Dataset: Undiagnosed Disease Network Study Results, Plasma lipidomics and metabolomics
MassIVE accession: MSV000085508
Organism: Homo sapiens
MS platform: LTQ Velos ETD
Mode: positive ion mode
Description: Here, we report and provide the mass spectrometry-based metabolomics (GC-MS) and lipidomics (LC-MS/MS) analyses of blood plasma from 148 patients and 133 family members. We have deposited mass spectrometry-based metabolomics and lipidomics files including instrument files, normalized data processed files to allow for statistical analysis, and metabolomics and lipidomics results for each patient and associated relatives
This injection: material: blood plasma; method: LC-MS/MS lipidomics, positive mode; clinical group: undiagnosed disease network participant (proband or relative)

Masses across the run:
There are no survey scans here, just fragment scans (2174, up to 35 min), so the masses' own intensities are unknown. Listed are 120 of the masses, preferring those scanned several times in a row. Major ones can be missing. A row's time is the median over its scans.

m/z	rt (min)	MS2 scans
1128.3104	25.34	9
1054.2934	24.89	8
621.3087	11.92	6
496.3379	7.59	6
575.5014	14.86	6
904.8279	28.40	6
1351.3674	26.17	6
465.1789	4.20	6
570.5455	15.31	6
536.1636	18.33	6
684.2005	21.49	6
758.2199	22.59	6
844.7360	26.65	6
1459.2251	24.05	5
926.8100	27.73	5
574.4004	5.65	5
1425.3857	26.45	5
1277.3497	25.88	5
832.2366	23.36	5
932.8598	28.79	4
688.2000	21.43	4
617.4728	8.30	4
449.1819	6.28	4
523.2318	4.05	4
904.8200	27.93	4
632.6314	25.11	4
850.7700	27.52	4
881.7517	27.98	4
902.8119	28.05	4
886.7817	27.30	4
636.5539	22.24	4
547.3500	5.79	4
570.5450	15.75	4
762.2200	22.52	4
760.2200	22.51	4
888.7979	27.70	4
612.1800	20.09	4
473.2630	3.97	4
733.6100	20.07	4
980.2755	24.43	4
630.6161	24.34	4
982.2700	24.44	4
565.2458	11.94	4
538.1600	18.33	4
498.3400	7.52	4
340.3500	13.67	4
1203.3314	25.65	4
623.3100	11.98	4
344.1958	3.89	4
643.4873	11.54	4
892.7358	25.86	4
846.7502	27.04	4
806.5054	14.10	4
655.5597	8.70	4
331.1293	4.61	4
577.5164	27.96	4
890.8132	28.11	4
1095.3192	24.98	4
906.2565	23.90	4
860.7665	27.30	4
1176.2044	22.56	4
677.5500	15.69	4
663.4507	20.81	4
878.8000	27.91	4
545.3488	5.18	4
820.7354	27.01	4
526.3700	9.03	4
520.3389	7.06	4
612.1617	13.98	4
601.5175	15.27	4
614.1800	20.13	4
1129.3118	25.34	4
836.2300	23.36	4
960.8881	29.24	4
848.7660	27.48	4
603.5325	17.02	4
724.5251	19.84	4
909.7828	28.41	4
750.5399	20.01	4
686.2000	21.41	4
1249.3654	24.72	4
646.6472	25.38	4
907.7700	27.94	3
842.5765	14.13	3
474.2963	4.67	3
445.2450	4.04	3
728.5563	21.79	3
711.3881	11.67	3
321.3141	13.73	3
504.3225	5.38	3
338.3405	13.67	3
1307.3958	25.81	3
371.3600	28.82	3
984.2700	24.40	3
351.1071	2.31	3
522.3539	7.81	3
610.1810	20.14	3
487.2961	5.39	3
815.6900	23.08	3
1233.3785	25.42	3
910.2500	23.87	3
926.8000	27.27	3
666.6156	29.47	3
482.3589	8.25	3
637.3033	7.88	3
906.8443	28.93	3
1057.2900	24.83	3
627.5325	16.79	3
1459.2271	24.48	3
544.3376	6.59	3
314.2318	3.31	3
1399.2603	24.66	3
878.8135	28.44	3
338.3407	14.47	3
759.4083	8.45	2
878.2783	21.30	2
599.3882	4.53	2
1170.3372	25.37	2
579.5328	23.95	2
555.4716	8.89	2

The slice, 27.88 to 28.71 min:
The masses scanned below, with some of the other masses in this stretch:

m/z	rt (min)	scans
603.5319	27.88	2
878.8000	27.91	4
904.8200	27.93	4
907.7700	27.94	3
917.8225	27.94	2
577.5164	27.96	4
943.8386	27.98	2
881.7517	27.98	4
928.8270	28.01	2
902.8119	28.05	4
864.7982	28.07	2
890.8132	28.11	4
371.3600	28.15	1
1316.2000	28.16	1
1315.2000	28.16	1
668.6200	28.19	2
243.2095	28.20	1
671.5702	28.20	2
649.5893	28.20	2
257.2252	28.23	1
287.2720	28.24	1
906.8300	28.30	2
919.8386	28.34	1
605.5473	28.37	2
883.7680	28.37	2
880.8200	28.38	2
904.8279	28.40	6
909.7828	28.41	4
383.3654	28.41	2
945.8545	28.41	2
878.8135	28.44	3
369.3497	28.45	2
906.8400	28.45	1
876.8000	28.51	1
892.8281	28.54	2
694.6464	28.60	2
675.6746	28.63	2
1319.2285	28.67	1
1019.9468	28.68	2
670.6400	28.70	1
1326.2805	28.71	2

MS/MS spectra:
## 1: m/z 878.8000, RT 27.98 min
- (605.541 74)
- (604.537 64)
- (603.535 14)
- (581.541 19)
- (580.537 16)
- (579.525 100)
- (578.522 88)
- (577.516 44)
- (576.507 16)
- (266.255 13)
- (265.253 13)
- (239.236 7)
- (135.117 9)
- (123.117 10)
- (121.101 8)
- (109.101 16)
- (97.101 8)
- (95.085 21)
Ion formula probably C55H106NO6+. What was isolated is the M+2 isotope of that ion.

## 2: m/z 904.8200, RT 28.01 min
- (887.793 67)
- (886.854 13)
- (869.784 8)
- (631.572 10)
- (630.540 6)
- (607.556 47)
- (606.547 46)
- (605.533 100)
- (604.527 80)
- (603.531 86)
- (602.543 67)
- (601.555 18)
Ion formula probably C57H108NO6+. What was isolated is the M+2 isotope of that ion.

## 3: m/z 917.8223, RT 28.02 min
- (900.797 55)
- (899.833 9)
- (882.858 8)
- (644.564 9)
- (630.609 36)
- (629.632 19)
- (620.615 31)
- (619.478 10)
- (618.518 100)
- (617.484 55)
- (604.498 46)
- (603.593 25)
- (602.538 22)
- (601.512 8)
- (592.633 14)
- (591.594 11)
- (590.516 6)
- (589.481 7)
Ion formula probably C57H109N2O6+. This scan alone may not settle the call.
Chance of each structure for C57H105NO6 [M+NH4]+: [3-amino-2,3-di(octadec-9-enoyloxy)propyl] octadec-9-enoate, CCCCCCCCC=CCCCCCCCC(=O)OCC(OC(=O)CCCCCCCC=CCCCCCCCC)C(N)OC(=O)CCCCCCCC=CCCCCCCCC: 0.11 | none of these: 0.89
Peak assignments: 589.481 = C37H65O5+ | 601.512 = C34H69N2O6+ | 602.538 = C38H70N2O3+• | 618.518 = C39H70O5+• | 619.478 = C37H65NO6+• | 629.632 = C42H81N2O+ | 900.797 = C57H106NO6+ (NH3 lost)

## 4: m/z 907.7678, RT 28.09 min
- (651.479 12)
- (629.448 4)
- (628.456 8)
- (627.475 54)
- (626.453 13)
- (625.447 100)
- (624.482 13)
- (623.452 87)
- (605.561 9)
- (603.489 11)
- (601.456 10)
Ion formula probably C57H104NaO6+. This scan alone may not settle the call.

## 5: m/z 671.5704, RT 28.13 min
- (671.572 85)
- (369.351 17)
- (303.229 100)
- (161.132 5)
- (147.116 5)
A weak lead: CE 18:2, C45H76O2, [M+Na]+.
Peak assignments: 147.116 = C11H15+ | 161.132 = C12H17+ | 303.229 = C18H32NaO2+ | 369.351 = C27H45+ | 671.572 = C45H76NaO2+ (precursor)

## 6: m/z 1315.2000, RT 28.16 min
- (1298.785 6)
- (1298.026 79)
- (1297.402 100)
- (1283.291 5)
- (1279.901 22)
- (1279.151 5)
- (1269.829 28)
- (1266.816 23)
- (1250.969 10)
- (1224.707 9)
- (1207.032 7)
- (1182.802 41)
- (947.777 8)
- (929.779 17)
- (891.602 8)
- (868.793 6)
Composition C90H156NO4+; not identified further. This ion alone may not settle the call. Some main peaks are unassigned, so the spectrum may be mixed.

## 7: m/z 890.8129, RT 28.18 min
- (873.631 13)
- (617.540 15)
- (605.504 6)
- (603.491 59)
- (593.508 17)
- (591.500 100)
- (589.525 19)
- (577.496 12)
Ion formula probably C56H108NO6+.

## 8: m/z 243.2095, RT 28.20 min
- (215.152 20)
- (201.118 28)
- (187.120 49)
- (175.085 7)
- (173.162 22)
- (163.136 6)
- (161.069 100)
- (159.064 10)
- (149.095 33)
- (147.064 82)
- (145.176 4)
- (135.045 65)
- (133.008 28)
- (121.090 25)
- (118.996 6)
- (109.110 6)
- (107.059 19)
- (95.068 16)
Composition C18H27+; not identified further. This scan alone may not settle the call. Some main peaks are unassigned, so the spectrum may be mixed.

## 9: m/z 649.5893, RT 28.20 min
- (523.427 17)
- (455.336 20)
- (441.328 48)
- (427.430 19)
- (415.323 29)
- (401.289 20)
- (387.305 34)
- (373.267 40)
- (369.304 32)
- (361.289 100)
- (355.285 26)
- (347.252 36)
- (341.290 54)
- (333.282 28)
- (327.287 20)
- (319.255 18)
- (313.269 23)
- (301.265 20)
Elutes with scan 5, and together they fit one molecule, C45H76O2, as [M+Na]+ there and [M+H]+ here. That would make the ion C45H77O2+.

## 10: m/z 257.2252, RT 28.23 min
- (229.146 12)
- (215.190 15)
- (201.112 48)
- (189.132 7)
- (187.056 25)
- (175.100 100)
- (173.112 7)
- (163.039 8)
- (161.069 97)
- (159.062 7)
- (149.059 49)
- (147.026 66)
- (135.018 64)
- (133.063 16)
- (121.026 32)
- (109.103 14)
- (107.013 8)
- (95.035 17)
Composition C19H29+; not identified further. This scan alone may not settle the call. Some main peaks are unassigned, so the spectrum may be mixed.

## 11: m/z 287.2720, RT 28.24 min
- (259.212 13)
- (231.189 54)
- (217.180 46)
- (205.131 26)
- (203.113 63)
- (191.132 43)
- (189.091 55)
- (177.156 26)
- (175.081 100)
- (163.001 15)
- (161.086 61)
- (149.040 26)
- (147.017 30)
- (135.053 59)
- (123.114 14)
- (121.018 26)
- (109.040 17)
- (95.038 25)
Composition C21H35+; not identified further. This scan alone may not settle the call. Some main peaks are unassigned, so the spectrum may be mixed.

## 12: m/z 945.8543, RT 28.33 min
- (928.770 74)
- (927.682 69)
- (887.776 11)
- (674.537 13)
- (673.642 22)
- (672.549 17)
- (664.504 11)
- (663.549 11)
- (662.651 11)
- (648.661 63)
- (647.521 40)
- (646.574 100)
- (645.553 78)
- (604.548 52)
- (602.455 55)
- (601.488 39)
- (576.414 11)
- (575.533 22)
Ion formula probably C59H113N2O6+. This ion alone may not settle the call.
Peak assignments: 575.533 = C33H71N2O5+ | 604.548 = C35H74NO6+ | 645.553 = C40H73N2O4+ | 646.574 = C41H76NO4+ | 647.521 = C40H71O6+ | 648.661 = C43H86NO2+ | 673.642 = C40H85N2O5+ | 887.776 = C55H103N2O6+ (C4H10 lost)

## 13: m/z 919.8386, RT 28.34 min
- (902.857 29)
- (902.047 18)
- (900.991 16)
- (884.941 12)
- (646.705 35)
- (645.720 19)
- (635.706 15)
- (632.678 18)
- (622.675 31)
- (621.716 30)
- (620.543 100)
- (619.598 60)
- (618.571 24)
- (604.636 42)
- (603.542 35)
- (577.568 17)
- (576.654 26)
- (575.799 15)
Ion formula probably C57H111N2O6+. This ion alone may not settle the call.

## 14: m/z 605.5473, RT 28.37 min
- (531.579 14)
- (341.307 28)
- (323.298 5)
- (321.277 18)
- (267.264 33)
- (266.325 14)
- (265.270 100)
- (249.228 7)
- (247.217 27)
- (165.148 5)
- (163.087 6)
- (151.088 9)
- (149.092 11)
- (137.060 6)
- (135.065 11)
Composition C39H73O4+; not identified further. This scan alone may not settle the call.

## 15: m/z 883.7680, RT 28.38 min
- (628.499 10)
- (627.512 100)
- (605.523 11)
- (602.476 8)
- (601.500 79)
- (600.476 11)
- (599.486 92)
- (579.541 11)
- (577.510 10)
Composition C55H104NaO6+; not identified further. This scan alone may not settle the call. Some main peaks are unassigned, so the spectrum may be mixed.

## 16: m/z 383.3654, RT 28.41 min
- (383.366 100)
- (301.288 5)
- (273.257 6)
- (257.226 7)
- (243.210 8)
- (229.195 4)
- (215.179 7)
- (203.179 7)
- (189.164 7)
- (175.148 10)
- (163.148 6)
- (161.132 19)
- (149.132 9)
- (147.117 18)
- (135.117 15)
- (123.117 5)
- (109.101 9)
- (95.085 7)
Composition C28H47+; not identified further. Likely class: Steroids and steroid derivatives.
Peak assignments: 95.085 = C7H11+ | 109.101 = C8H13+ | 123.117 = C9H15+ | 135.117 = C10H15+ | 147.117 = C11H15+ | 149.132 = C11H17+ | 161.132 = C12H17+ | 163.148 = C12H19+ | 175.148 = C13H19+ | 189.164 = C14H21+ (C14H26 lost) | 203.179 = C15H23+ (C13H24 lost) | 215.179 = C16H23+ (C12H24 lost) | 229.195 = C17H25+ (C11H22 lost) | 243.210 = C18H27+ (C10H20 lost) | 257.226 = C19H29+ (C9H18 lost) | 273.257 = C20H33+ (C8H14 lost) | 301.288 = C22H37+ (C6H10 lost) | 383.366 = C28H47+ (precursor)

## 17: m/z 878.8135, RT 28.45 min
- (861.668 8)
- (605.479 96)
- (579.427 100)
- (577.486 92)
Ion formula probably C55H108NO6+. Some main peaks are unassigned, so the spectrum may be mixed.

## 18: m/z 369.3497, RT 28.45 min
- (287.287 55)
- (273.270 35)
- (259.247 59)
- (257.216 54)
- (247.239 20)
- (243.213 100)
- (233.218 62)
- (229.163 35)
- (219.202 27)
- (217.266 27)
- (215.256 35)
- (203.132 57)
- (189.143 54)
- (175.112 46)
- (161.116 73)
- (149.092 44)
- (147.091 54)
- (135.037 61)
Composition C27H45+; not identified further. This scan alone may not settle the call. Some main peaks are unassigned, so the spectrum may be mixed.

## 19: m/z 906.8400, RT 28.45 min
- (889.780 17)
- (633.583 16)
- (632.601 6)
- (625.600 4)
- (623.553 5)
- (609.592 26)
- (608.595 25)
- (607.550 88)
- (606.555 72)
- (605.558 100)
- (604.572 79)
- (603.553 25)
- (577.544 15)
Ion formula probably C57H110NO6+. What was isolated is the M+2 isotope of that ion.

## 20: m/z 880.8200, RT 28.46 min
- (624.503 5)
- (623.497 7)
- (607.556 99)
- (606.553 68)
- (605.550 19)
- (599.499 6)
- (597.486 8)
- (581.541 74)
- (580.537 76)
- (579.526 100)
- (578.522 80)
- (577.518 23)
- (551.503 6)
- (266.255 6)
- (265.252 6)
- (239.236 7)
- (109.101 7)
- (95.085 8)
Composition C55H108NO6+; not identified further. What was isolated is the M+2 isotope of that ion.

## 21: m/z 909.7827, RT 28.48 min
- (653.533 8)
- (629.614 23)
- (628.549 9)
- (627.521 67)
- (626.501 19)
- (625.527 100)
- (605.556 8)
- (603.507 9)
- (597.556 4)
Composition C57H106NaO6+; not identified further. This scan alone may not settle the call.

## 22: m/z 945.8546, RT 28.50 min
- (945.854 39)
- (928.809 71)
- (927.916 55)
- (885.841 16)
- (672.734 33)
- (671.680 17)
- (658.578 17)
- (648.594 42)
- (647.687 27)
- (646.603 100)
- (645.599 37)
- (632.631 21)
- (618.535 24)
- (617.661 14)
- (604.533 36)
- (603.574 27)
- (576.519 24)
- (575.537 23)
Ion formula probably C59H113N2O6+. This ion alone may not settle the call.

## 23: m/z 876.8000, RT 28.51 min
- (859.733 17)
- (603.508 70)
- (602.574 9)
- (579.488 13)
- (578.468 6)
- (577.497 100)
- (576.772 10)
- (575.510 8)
Ion formula probably C55H106NO6+. Some main peaks are unassigned, so the spectrum may be mixed.

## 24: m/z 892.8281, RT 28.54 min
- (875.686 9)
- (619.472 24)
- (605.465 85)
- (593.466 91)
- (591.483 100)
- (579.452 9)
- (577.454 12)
Composition C56H110NO6+; not identified further. This scan alone may not settle the call. Some main peaks are unassigned, so the spectrum may be mixed.

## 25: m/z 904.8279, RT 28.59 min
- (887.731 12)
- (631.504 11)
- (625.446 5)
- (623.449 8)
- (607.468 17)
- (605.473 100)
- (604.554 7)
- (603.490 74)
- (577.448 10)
Composition C57H110NO6+; not identified further. This scan alone may not settle the call. Some main peaks are unassigned, so the spectrum may be mixed.

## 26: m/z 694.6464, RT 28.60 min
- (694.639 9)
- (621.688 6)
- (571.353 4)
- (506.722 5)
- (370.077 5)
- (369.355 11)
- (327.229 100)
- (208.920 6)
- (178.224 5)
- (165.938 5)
Ion formula probably C47H84NO2+.

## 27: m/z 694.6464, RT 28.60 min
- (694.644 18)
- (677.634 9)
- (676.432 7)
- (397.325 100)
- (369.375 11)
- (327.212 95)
Ion formula probably C47H84NO2+. This scan alone may not settle the call.

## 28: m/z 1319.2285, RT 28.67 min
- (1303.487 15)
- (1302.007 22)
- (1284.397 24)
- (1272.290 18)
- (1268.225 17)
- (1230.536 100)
Composition C90H160NO4+; not identified further. This ion alone may not settle the call. Some main peaks are unassigned, so the spectrum may be mixed.

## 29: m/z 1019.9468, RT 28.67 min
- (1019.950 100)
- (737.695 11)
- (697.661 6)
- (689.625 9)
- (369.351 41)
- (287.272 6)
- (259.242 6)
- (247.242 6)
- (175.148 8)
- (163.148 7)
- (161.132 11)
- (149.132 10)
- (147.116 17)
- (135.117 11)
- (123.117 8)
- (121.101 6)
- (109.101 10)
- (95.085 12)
Likely formula C72H122O2 ([M+H]+, ion C72H123O2+). This scan alone may not settle the call.
Chance of each structure for C72H122O2 [M+H]+: CC(C)CCCC(C)C1CCC2C3CC=C4CC(CCCCCCCCC=CCCCCCCCC(=O)OC5CCC6(C)C(=CCC7C6CCC6(C)C(C(C)CCCC(C)C)CCC76)C5)CCC4(C)C3CCC12C: 0.25 | none of these: 0.75
Peak assignments: 95.085 = C7H11+ | 109.101 = C8H13+ | 121.101 = C9H13+ | 123.117 = C9H15+ | 135.117 = C10H15+ | 147.116 = C11H15+ | 149.132 = C11H17+ | 161.132 = C12H17+ | 163.148 = C12H19+ | 175.148 = C13H19+ | 247.242 = C18H31+ | 259.242 = C19H31+ | 287.272 = C21H35+ | 369.351 = C27H45+ | 689.625 = C48H81O2+ | 697.661 = C51H85+ | 737.695 = C54H89+ | 1019.950 = C72H123O2+ (precursor)

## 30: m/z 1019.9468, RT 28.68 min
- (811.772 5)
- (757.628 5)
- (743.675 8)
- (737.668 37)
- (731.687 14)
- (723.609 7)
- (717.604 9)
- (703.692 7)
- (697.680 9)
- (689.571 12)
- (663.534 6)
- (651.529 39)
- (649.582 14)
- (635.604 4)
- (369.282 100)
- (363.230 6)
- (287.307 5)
Ion formula probably C72H123O2+. This scan alone may not settle the call.

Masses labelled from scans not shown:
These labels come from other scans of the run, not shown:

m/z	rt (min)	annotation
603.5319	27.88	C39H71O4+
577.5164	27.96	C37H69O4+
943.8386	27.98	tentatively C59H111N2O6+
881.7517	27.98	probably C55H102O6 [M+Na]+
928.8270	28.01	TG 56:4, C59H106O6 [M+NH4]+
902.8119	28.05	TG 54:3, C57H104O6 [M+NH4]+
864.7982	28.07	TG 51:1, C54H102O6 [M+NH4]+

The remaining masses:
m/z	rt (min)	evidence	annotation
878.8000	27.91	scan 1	perhaps an isotope peak of C55H106NO6+
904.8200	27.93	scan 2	perhaps an isotope peak of C57H108NO6+
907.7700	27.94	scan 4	tentatively C57H104NaO6+
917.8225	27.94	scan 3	tentatively C57H109N2O6+
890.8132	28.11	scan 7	tentatively C56H108NO6+
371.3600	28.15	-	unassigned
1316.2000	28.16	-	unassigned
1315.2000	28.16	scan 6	probably C90H156NO4+ (the spectrum may be mixed)
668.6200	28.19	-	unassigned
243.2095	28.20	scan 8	probably C18H27+ (the spectrum may be mixed)
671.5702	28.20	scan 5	tentatively CE 18:2, C45H76O2 [M+Na]+
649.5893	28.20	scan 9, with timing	probably [M+H]+ of the molecule that gives 671.5702 (tentatively CE 18:2)
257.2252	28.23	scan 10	probably C19H29+ (the spectrum may be mixed)
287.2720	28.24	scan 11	probably C21H35+ (the spectrum may be mixed)
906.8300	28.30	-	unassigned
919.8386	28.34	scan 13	tentatively C57H111N2O6+
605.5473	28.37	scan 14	probably C39H73O4+
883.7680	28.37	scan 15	probably C55H104NaO6+ (the spectrum may be mixed)
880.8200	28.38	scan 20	perhaps an isotope peak of C55H108NO6+
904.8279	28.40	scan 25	probably C57H110NO6+ (the spectrum may be mixed)
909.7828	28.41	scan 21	probably C57H106NaO6+
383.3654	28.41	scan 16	C28H47+
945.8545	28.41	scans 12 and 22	tentatively C59H113N2O6+
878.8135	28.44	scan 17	tentatively C55H108NO6+ (the spectrum may be mixed)
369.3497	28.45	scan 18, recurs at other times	probably C27H45+ (the spectrum may be mixed) (perhaps background, or a peak's tail)
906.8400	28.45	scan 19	perhaps an isotope peak of C57H110NO6+
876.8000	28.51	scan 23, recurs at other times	tentatively C55H106NO6+ (the spectrum may be mixed) (perhaps background, or a peak's tail)
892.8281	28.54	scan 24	probably C56H110NO6+ (the spectrum may be mixed)
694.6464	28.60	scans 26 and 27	tentatively C47H84NO2+
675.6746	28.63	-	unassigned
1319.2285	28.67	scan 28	probably C90H160NO4+ (the spectrum may be mixed)
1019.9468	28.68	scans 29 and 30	probably C72H122O2 [M+H]+
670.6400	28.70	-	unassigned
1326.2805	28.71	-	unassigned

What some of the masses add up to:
- At 28.20 min, 2 masses probably come from one molecule, tentatively CE 18:2 (C45H76O2): 671.5702 [M+Na]+ and 649.5893 [M+H]+.